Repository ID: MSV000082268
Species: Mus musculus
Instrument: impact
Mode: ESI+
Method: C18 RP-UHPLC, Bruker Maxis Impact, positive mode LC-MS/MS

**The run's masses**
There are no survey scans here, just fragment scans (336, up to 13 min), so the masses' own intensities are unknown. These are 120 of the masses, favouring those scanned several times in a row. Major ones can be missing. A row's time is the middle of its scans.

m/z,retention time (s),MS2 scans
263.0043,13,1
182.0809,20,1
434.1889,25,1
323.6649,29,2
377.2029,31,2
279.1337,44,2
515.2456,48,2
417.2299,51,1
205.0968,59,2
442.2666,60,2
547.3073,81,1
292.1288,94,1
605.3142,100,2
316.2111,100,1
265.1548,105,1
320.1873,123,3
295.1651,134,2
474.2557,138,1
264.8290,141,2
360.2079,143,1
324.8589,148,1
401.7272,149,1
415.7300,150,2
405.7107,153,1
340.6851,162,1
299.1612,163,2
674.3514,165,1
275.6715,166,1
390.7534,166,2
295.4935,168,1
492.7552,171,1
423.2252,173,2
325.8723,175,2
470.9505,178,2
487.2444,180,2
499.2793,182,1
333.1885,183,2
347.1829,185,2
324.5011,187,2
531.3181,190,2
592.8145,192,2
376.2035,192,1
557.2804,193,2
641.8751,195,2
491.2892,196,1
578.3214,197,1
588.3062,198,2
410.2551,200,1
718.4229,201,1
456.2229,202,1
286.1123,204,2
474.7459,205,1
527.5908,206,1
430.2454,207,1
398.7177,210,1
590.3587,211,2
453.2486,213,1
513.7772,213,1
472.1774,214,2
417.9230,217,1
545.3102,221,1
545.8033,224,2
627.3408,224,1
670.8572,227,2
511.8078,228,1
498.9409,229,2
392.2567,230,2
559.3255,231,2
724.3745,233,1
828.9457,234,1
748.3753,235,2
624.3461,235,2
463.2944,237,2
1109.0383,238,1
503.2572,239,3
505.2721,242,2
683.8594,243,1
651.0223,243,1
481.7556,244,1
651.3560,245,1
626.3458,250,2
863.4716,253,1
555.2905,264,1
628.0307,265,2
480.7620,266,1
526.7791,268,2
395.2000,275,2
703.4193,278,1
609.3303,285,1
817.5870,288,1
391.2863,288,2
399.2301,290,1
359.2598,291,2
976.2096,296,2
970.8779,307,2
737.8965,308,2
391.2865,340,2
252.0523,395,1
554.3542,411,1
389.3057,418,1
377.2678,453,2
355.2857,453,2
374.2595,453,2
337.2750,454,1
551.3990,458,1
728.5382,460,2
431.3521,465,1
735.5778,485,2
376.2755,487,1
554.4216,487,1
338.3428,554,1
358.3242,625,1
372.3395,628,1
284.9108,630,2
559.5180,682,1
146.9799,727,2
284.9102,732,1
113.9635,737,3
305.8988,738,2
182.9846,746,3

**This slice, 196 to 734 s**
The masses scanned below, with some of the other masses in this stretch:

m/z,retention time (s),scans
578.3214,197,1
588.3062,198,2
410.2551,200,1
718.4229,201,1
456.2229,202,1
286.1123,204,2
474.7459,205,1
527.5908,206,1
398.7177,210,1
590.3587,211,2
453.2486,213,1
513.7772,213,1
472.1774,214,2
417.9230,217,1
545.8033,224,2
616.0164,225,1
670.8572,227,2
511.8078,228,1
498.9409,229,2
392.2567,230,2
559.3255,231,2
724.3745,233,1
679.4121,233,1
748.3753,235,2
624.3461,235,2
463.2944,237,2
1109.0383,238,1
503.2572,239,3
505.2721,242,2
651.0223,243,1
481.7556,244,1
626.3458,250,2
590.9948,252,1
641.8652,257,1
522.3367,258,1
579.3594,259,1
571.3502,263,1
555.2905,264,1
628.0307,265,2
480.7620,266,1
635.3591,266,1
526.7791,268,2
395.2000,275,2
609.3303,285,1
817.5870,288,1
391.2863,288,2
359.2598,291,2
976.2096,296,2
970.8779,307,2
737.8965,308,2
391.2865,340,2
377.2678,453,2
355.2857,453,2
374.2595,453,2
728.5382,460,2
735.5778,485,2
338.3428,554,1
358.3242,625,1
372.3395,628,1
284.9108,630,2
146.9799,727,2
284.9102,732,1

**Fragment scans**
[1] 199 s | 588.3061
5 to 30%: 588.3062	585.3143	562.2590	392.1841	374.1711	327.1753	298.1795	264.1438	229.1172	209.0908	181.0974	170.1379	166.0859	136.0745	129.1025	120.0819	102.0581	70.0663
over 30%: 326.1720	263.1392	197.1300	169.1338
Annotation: [M+H]+ of C29H41N5O8; probably CC(C)C(NC(=O)C1CCCN1)C(=O)NC(CCC(=O)O)C(=O)N1CCCC1C(=O)NC(Cc1ccccc1)C(=O)O or a near isomer. Likely class: Polypeptides.
Assigned peaks:
- 70.0663: C4H8N+
- 120.0819: C8H10N+
- 129.1025: C6H13N2O+
- 166.0859: C9H12NO2+
- 169.1338: C9H17N2O+
- 181.0974: C9H13N2O2+
- 197.1300: C10H17N2O2+
- 263.1392: C14H19N2O3+
- 326.1720: C15H24N3O5+
- 374.1711: C19H24N3O5+
- 588.3062: precursor

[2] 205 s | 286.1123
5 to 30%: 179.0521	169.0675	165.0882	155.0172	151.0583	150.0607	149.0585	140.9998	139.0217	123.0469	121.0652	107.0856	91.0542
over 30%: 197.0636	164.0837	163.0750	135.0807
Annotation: Tentative formulas, best first: C13H20NO4S+ 0.82. If right, neutral C13H19NO4S, [M+H]+. If C13H20NO4S+: fragments: 197.0636 C10H13O2S+, 179.0521 C10H11OS+, 169.0675 C9H13OS+, 163.0750 C10H11O2+, 155.0172 C7H7O2S+, 151.0583 C9H11S+, 140.9998 C6H5O2S+, 139.0217 C7H7OS+, 135.0807 C9H11O+, 123.0469 C4H11O2S+, 121.0652 C8H9O+, 107.0856 C8H11+, 91.0542 C7H7+.

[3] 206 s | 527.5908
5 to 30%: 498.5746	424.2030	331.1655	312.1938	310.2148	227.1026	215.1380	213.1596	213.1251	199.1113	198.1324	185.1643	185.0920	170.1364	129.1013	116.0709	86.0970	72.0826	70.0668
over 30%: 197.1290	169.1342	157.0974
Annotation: By mass alone: 116.0709 C5H10NO2+, 86.0970 C5H12N+.

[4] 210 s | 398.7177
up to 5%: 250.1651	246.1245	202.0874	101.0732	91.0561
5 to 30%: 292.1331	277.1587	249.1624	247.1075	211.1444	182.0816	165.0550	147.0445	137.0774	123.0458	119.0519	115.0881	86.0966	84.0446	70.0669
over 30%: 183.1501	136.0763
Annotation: By mass alone: 115.0881 C5H11N2O+, 86.0966 C5H12N+, 84.0446 C4H6NO+.

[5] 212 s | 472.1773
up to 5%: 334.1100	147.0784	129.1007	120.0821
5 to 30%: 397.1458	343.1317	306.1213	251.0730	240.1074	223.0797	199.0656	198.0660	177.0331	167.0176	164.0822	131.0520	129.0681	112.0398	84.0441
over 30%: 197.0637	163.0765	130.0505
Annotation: [M+H]+ of C20H29N3O8S; a weak lead is CC(C)(C)c1cc(O)c(SCC(NC(=O)CCC(N)C(=O)O)C(=O)NCC(=O)O)cc1O or something close to it. Likely class: Carboxylic acids and derivatives.
Assigned peaks:
- 84.0441: C4H6NO+
- 112.0398: C5H6NO2+
- 130.0505: C5H8NO3+
- 163.0765: C10H11O2+
- 164.0822: C8H10N3O+
- 197.0637: C10H13O2S+
- 223.0797: C12H15O2S+
- 343.1317: C15H23N2O5S+
- 397.1458: C18H25N2O6S+ (loss of C2H5NO2)
Possible structures for C20H29N3O8S [M+H]+ (probability):
- CC(C)(C)c1cc(O)c(SCC(NC(=O)CCC(N)C(=O)O)C(=O)NCC(=O)O)cc1O 12%
- other 88%

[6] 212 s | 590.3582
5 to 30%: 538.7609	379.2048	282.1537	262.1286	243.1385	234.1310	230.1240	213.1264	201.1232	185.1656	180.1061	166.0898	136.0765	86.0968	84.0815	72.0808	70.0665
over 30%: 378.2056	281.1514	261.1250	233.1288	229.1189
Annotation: C30H48N5O7+; most likely C30H47N5O7 as [M+H]+. No structure assigned. Likely class: Polypeptides.
Assigned peaks:
- 70.0665: C4H8N+
- 72.0808: C4H10N+
- 84.0815: C5H10N+
- 86.0968: C5H12N+
- 136.0765: C8H10NO+
- 185.1656: C10H21N2O+
- 201.1232: C9H17N2O3+
- 229.1189: C10H17N2O4+
- 233.1288: C13H17N2O2+
- 243.1385: C16H19O2+
- 261.1250: C14H17N2O3+
- 281.1514: C14H21N2O4+
- 378.2056: C19H28N3O5+

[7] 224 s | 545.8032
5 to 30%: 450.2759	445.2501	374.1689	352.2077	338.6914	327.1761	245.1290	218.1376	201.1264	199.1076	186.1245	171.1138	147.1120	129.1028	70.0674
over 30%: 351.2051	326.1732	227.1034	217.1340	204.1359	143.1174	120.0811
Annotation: By mass alone: 147.1120 C6H15N2O2+, 120.0811 C8H10N+. Possible markers: 120.0811 (phenylalanine immonium).

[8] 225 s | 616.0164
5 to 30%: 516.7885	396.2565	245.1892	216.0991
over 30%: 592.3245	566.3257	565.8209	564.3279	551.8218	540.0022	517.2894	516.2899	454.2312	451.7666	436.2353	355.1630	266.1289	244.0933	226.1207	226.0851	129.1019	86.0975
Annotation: By mass alone: 86.0975 C5H12N+. Possible markers: 86.0975 (leucine or isoleucine immonium).

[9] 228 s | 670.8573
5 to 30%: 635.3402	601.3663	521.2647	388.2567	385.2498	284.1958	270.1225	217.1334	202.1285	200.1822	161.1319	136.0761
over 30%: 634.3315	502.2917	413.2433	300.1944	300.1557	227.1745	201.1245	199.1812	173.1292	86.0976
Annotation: By mass alone: 86.0976 C5H12N+. Possible markers: 86.0976 (leucine or isoleucine immonium).

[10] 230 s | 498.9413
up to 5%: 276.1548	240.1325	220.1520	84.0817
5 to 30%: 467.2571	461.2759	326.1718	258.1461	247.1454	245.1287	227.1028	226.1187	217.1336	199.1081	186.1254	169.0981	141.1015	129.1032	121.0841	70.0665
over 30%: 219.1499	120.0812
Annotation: By mass alone: 129.1032 C6H13N2O+, 120.0812 C8H10N+, 70.0665 C4H8N+. Possible markers: 120.0812 (phenylalanine immonium).

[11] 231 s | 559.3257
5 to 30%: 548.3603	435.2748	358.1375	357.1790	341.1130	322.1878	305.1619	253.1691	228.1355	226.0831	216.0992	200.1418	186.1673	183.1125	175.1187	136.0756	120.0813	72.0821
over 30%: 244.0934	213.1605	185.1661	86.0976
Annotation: By mass alone: 120.0813 C8H10N+, 86.0976 C5H12N+, 72.0821 C4H10N+. Possible markers: 86.0976 (leucine or isoleucine immonium).

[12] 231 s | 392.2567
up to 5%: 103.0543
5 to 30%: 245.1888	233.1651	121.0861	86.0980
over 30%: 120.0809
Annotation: [M+H]+ of C21H33N3O4; a weak lead is Phe-Leu-Ile, CCC(C)C(NC(=O)C(CC(C)C)NC(=O)C(N)Cc1ccccc1)C(=O)O or something close to it. Likely class: Polypeptides.
Assigned peaks:
- 103.0543: C8H7+
- 120.0809: C8H10N+
- 233.1651: C14H21N2O+

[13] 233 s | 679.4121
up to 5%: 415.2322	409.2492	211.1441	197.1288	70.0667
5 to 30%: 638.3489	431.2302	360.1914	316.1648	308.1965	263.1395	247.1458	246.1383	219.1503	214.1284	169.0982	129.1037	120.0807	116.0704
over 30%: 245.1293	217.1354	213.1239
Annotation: By mass alone: 129.1037 C6H13N2O+, 120.0807 C8H10N+, 116.0704 C5H10NO2+.

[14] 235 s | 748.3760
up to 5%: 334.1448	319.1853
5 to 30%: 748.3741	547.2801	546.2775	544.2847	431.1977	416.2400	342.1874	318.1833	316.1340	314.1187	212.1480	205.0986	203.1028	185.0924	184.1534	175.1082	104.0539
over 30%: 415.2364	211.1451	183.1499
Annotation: [M+H]+ of C35H53N7O9S; a weak lead is CSCCC(NC(=O)C(NC(=O)C(N)C(C)O)C(C)O)C(=O)N1CCCC1C(=O)NC(CC(C)C)C(=O)NC(Cc1c[nH]c2ccccc12)C(=O)O or something close to it. Likely class: Carboxylic acids and derivatives.
Assigned peaks:
- 104.0539: C4H10NS+
- 175.1082: C7H15N2O3+
- 183.1499: C10H19N2O+
- 185.0924: C8H13N2O3+
- 203.1028: C8H15N2O4+
- 205.0986: C11H13N2O2+
- 211.1451: C11H19N2O2+
- 748.3741: precursor

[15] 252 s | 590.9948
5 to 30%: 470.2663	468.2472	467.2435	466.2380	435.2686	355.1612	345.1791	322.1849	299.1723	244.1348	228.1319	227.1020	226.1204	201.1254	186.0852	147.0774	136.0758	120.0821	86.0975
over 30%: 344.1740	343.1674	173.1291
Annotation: By mass alone: 120.0821 C8H10N+, 86.0975 C5H12N+. Possible markers: 86.0975 (leucine or isoleucine immonium).

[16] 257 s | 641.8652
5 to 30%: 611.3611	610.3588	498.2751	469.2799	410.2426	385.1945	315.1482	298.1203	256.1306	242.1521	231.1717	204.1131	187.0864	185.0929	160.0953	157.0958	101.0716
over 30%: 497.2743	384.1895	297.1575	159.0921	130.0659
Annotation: By mass alone: 130.0659 C9H8N+, 101.0716 C4H9N2O+. Possible markers: 130.0659 (indole methylene).

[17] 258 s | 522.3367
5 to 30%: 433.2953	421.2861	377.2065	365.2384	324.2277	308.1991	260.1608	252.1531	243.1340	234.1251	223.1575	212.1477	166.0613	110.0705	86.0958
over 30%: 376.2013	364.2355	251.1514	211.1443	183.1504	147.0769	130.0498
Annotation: By mass alone: 130.0498 C5H8NO3+, 86.0958 C5H12N+. Possible markers: 86.0958 (leucine or isoleucine immonium).

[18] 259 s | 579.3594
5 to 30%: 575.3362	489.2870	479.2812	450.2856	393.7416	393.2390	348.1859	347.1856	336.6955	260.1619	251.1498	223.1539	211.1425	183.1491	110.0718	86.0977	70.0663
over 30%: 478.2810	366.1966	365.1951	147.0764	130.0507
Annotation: By mass alone: 147.0764 C5H11N2O3+, 130.0507 C5H8NO3+, 86.0977 C5H12N+, 70.0663 C4H8N+.

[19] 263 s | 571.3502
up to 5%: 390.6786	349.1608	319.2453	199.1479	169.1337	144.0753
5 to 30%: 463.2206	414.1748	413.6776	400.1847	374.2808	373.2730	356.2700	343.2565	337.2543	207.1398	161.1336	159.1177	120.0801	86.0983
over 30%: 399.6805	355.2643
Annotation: By mass alone: 161.1336 C12H17+, 159.1177 C12H15+.

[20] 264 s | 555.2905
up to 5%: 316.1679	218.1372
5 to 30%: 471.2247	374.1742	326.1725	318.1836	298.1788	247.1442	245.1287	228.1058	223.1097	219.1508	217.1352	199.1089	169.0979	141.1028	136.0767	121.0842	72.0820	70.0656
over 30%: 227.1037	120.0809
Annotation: By mass alone: 136.0767 C8H10NO+, 120.0809 C8H10N+, 72.0820 C4H10N+, 70.0656 C4H8N+. Possible markers: 120.0809 (phenylalanine immonium).

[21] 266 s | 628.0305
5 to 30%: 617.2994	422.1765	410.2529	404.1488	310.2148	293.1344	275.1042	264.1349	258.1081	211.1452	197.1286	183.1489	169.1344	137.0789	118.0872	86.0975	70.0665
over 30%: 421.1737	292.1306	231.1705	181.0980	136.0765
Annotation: By mass alone: 118.0872 C5H12NO2+, 86.0975 C5H12N+, 70.0665 C4H8N+. Possible markers: 86.0975 (leucine or isoleucine immonium).

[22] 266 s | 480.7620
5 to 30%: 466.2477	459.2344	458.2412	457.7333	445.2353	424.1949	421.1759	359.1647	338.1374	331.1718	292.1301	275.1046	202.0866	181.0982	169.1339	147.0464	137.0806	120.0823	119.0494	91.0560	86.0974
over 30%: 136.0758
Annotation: By mass alone: 120.0823 C8H10N+, 86.0974 C5H12N+.

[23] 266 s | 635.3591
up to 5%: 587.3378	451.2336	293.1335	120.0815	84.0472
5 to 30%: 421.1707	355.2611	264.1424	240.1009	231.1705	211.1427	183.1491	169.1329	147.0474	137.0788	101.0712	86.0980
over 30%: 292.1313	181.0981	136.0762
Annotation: Tentative composition C36H52NaO8+. Another ion of the same compound would help confirm this. Some main peaks are unassigned, so the spectrum may be mixed.

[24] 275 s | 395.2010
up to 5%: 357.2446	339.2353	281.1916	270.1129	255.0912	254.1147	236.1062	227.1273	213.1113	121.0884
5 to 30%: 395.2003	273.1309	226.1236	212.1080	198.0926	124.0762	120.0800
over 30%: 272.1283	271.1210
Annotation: Tentative composition C23H27N2O4+.
Assigned peaks:
- 120.0800: C8H10N+
- 124.0762: C7H10NO+
- 198.0926: C13H12NO+
- 212.1080: C14H14NO+
- 226.1236: C15H16NO+
- 270.1129: C16H16NO3+
- 271.1210: C16H17NO3+•
- 272.1283: C16H18NO3+
- 395.2003: precursor

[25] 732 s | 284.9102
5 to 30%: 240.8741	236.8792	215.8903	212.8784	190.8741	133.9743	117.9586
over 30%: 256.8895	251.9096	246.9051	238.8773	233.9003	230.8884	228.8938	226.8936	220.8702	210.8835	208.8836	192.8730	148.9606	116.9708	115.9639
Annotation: Likely inorganic or metal-containing ion.

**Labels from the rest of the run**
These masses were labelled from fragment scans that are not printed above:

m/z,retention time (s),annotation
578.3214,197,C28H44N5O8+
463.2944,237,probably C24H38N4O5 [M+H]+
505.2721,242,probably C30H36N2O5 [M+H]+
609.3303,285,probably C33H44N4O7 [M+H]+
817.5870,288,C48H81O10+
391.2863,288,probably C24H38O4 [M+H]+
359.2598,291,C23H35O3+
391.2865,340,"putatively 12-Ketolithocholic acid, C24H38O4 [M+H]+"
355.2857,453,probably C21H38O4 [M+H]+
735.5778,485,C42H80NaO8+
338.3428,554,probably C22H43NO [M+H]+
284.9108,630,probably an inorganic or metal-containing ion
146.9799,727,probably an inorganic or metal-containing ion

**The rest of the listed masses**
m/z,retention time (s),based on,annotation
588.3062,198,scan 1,"likely CC(C)C(NC(=O)C1CCCN1)C(=O)NC(CCC(=O)O)C(=O)N1CCCC1C(=O)NC(Cc1ccccc1)C(=O)O or an isomer, C29H41N5O8 [M+H]+"
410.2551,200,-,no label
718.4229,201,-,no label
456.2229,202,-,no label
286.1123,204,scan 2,no label
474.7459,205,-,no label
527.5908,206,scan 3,no label
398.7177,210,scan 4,no label
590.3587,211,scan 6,probably C30H47N5O7 [M+H]+
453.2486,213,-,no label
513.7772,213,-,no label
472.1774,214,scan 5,"tentatively CC(C)(C)c1cc(O)c(SCC(NC(=O)CCC(N)C(=O)O)C(=O)NCC(=O)O)cc1O or an isomer, C20H29N3O8S [M+H]+"
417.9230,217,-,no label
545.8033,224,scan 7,no label
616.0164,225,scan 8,no label
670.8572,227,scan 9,no label
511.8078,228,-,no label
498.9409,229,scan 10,no label
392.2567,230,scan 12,"tentatively Phe-Leu-Ile or an isomer, C21H33N3O4 [M+H]+"
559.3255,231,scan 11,no label
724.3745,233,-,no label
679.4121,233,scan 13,no label
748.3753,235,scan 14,"tentatively CSCCC(NC(=O)C(NC(=O)C(N)C(C)O)C(C)O)C(=O)N1CCCC1C(=O)NC(CC(C)C)C(=O)NC(Cc1c[nH]c2ccccc12)C(=O)O or an isomer, C35H53N7O9S [M+H]+"
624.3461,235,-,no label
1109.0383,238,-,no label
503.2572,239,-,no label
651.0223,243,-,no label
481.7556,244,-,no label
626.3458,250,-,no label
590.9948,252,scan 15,no label
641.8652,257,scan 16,no label
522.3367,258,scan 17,no label
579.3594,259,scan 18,no label
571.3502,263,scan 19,no label
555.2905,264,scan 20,no label
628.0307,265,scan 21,no label
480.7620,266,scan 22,no label
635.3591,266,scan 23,tentatively C36H52NaO8+ (the spectrum may be mixed)
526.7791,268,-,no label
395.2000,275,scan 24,tentatively C23H27N2O4+
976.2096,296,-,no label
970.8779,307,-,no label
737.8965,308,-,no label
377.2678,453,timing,probably [M+Na]+ of the molecule that gives 355.2857 (C21H38O4)
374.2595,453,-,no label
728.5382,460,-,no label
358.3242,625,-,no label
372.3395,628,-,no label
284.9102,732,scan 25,probably an inorganic or metal-containing ion

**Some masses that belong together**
- At 453 s, 2 masses probably come from one molecule, C21H38O4: 355.2857 [M+H]+ and 377.2678 [M+Na]+.